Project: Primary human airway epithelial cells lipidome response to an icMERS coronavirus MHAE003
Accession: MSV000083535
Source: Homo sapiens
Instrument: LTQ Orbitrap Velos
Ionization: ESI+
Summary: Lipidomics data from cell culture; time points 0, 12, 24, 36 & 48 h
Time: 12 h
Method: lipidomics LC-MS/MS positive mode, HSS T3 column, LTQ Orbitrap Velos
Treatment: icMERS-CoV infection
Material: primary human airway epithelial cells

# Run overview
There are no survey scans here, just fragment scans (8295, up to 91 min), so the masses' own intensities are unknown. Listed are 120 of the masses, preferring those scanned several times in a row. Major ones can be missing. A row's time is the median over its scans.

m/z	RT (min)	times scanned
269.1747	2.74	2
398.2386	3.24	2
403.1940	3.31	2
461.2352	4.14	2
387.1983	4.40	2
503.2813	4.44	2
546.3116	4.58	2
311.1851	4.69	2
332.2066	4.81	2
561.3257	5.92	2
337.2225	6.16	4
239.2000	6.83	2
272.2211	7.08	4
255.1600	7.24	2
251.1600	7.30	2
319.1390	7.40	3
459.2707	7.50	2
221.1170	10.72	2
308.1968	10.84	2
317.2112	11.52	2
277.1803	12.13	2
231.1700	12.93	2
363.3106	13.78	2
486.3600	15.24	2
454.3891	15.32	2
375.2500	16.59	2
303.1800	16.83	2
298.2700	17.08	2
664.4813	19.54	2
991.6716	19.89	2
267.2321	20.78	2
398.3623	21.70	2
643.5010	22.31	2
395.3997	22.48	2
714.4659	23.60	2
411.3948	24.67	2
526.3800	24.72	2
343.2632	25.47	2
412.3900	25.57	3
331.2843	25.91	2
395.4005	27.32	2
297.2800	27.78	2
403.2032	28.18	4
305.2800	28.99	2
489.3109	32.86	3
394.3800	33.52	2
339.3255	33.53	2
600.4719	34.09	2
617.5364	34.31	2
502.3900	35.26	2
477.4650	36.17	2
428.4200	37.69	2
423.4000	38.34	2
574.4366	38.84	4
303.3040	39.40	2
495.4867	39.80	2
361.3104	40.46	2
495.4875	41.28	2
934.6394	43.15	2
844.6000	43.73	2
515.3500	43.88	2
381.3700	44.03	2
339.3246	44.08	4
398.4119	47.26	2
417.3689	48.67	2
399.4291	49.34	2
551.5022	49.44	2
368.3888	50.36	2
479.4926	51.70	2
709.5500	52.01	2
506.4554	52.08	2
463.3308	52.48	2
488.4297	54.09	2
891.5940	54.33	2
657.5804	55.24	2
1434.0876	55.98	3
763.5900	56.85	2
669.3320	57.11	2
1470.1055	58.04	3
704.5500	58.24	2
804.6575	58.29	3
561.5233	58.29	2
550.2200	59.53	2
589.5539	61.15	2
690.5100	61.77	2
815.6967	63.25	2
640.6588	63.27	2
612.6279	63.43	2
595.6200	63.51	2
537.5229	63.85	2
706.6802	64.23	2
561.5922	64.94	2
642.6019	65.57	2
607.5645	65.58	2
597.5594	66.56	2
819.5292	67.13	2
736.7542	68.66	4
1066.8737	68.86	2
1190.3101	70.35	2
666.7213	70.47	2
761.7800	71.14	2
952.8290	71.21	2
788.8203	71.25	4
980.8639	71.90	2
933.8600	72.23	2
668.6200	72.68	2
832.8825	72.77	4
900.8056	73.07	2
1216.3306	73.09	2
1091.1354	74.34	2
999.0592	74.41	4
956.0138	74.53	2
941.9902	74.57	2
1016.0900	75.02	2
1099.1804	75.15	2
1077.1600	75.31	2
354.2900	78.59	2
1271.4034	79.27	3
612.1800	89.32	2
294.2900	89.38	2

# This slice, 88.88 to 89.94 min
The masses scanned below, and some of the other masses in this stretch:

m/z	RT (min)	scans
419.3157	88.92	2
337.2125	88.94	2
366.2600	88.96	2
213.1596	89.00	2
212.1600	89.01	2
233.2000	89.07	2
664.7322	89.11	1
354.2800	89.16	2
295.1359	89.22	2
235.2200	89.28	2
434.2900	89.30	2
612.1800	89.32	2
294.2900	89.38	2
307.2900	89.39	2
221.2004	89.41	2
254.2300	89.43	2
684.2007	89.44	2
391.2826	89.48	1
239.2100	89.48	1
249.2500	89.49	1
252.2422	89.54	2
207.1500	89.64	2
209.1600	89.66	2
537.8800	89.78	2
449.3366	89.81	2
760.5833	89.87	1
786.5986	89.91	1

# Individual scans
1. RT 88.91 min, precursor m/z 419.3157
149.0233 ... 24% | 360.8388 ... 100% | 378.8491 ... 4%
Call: Likely formula C26H42O4 ([M+H]+, ion C26H43O4+). Much of the strong signal is not assigned to this ion.

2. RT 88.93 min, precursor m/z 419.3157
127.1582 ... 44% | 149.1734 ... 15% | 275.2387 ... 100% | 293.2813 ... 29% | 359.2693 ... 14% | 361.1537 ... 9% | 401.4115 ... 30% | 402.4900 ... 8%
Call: Tentative composition C26H43O4+. This scan alone may not settle the call.

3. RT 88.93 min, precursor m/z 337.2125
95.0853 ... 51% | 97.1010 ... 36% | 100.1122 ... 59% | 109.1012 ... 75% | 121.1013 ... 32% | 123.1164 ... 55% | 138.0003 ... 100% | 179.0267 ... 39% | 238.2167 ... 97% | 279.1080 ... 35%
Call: Low-mass fragments fit 123.1164 C9H15+, 121.1013 C9H13+, 109.1012 C8H13+, 100.1122 C6H14N+, 97.1010 C7H13+, 95.0853 C7H11+. No formula scored well. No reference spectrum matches.

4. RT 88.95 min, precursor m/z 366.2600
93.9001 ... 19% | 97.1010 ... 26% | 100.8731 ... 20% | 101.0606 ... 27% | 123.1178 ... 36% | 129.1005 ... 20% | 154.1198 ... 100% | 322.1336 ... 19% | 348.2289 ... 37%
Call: Low-mass fragments fit 123.1178 C9H15+, 101.0606 C5H9O2+, 97.1010 C7H13+. No formula scored well. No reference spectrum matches.

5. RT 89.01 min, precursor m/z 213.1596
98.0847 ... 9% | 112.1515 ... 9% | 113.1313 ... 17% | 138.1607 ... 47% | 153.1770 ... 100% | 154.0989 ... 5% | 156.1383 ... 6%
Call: Tentative composition C11H21N2O2+. This scan alone may not settle the call. Much of the strong signal is not assigned to this ion.

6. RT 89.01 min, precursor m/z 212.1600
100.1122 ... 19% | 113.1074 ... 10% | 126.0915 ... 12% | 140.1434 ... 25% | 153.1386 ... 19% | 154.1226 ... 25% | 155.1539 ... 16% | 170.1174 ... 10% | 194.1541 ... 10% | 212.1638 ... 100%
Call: No formula scored well. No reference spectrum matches.

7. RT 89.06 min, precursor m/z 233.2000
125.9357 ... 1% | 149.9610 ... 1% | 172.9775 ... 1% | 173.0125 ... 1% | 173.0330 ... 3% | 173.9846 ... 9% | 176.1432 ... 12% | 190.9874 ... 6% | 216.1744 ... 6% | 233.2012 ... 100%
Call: Losses from the precursor: NH3 to 216.1744. No formula scored well. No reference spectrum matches.

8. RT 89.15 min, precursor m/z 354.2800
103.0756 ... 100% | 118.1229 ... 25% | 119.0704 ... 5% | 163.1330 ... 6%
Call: Low-mass fragments fit 163.1330 C8H19O3+, 118.1229 C6H16NO+. No formula scored well. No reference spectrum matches.

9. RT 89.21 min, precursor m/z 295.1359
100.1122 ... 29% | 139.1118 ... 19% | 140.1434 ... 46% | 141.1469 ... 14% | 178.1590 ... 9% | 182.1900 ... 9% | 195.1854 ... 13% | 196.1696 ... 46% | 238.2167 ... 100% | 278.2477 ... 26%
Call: Low-mass fragments fit 100.1122 C6H14N+. No formula scored well. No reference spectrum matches.

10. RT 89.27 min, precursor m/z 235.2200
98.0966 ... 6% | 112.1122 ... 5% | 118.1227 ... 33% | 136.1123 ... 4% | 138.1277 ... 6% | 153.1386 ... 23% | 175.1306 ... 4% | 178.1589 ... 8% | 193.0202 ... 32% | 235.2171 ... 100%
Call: No formula scored well. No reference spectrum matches.

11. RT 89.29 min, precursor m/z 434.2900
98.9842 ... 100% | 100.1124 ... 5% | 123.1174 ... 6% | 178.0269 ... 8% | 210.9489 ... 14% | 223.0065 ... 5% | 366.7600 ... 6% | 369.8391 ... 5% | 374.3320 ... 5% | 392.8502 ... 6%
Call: Low-mass fragments fit 123.1174 C9H15+, 100.1124 C6H14N+. No formula scored well. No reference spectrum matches.

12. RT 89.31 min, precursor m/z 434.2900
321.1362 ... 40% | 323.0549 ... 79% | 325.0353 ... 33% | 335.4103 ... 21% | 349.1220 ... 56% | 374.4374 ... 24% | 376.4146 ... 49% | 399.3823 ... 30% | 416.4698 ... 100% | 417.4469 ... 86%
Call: Tentative composition C25H40NO5+. Much of the strong signal is not assigned to this ion.

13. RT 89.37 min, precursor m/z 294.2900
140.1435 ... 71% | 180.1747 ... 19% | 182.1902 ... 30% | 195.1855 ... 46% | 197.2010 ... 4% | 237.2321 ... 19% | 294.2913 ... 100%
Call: Likely formula C18H35N3 ([M+H]+, ion C18H36N3+). (p = 0.87).
Fragment ions:
- 294.2913 C18H36N3+ (precursor)
- 237.2321 C15H29N2+ (C3H7N lost)
- 197.2010 C12H25N2+ (C6H11N lost)
- 195.1855 C12H23N2+ (C6H13N lost)
- 182.1902 C12H24N+ (C6H12N2 lost)
- 180.1747 C12H22N+ (C6H14N2 lost)
- 140.1435 C9H18N+ (C9H18N2 lost)

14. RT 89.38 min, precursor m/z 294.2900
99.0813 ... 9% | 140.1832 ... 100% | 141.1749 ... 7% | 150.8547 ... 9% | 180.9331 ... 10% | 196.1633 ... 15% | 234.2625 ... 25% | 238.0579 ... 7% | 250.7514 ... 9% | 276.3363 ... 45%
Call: The ion is C18H36N3+. This scan alone may not settle the call. Much of the strong signal is not assigned to this ion.

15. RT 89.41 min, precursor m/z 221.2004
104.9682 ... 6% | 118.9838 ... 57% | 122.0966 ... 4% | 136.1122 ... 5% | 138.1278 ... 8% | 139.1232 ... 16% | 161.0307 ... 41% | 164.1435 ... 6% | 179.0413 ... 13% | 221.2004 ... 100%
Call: Tentative composition C14H25N2+. Another ion of the same compound would help confirm this.

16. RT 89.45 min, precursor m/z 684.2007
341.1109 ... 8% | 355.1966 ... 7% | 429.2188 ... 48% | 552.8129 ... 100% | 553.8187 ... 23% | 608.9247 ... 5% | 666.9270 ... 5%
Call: Likely siloxane background ion. This scan alone may not settle the call. (p = 0.93)

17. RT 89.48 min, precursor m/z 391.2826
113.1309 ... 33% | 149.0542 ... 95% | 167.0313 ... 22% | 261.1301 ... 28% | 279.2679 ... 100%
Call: Tentative composition C24H39O4+. This scan alone may not settle the call. Much of the strong signal is not assigned to this ion.

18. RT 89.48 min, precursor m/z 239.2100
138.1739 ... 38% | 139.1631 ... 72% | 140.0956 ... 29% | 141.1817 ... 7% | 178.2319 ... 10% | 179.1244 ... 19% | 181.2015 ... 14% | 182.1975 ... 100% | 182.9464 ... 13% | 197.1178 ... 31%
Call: Tentative composition C14H27N2O+. This scan alone may not settle the call. Much of the strong signal is not assigned to this ion.

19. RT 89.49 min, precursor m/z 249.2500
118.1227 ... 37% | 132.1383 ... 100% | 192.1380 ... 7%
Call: No formula scored well. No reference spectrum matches.

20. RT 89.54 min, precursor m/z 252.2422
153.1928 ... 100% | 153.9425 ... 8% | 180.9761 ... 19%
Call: Tentative composition C15H30N3+. This scan alone may not settle the call. Much of the strong signal is not assigned to this ion.

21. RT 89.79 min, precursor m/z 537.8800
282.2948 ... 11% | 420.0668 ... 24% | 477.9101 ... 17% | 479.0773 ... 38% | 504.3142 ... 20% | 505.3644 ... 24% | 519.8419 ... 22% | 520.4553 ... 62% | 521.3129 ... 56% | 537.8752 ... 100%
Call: Likely inorganic or metal-containing ion. This scan alone may not settle the call. (p = 0.78)

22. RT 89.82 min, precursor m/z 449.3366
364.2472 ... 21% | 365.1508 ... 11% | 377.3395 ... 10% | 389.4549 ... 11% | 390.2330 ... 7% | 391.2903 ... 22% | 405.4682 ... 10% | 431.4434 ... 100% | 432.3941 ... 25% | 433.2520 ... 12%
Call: Tentative composition C26H45N2O4+. This scan alone may not settle the call.

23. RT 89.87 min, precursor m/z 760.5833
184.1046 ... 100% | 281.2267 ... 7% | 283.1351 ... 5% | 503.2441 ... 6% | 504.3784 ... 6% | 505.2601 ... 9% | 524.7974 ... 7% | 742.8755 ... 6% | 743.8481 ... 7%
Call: The ion is C42H83NO8P+. This scan alone may not settle the call. Much of the strong signal is not assigned to this ion.

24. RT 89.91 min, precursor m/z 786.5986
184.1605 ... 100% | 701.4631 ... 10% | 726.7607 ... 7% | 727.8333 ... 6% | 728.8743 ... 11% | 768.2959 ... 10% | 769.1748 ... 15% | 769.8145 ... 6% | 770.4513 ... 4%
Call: Tentative composition C44H85NO8P+. Much of the strong signal is not assigned to this ion.

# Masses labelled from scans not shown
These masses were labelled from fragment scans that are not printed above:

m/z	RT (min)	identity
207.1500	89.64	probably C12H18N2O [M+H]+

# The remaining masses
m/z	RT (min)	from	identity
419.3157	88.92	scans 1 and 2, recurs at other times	probably C26H42O4 [M+H]+ (the spectrum may be mixed) (perhaps background, or a peak's tail)
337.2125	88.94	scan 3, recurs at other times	no label (perhaps background, or a peak's tail)
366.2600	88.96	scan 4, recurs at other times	no label (perhaps background, or a peak's tail)
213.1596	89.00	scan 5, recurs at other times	tentatively C11H21N2O2+ (the spectrum may be mixed) (perhaps background, or a peak's tail)
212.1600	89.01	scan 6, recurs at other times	no label (perhaps background, or a peak's tail)
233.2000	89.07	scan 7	no label
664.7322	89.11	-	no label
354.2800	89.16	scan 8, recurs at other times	no label (perhaps background, or a peak's tail)
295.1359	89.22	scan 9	no label
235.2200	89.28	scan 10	no label
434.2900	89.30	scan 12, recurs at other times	tentatively C25H40NO5+ (the spectrum may be mixed) (perhaps background, or a peak's tail)
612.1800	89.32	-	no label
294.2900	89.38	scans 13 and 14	probably C18H35N3 [M+H]+
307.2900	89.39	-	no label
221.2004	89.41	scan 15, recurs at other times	tentatively C14H25N2+ (perhaps background, or a peak's tail)
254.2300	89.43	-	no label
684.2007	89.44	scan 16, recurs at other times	probably a siloxane background ion (perhaps background, or a peak's tail)
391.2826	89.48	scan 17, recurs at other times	tentatively C24H39O4+ (the spectrum may be mixed) (perhaps background, or a peak's tail)
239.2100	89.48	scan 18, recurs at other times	tentatively C14H27N2O+ (the spectrum may be mixed) (perhaps background, or a peak's tail)
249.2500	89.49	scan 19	no label
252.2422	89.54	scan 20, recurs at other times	tentatively C15H30N3+ (the spectrum may be mixed) (perhaps background, or a peak's tail)
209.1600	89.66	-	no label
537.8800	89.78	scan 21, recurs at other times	probably an inorganic or metal-containing ion (perhaps background, or a peak's tail)
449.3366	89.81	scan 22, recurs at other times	tentatively C26H45N2O4+ (perhaps background, or a peak's tail)
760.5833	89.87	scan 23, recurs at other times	probably C42H83NO8P+ (the spectrum may be mixed) (perhaps background, or a peak's tail)
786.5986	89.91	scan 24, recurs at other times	tentatively C44H85NO8P+ (the spectrum may be mixed) (perhaps background, or a peak's tail)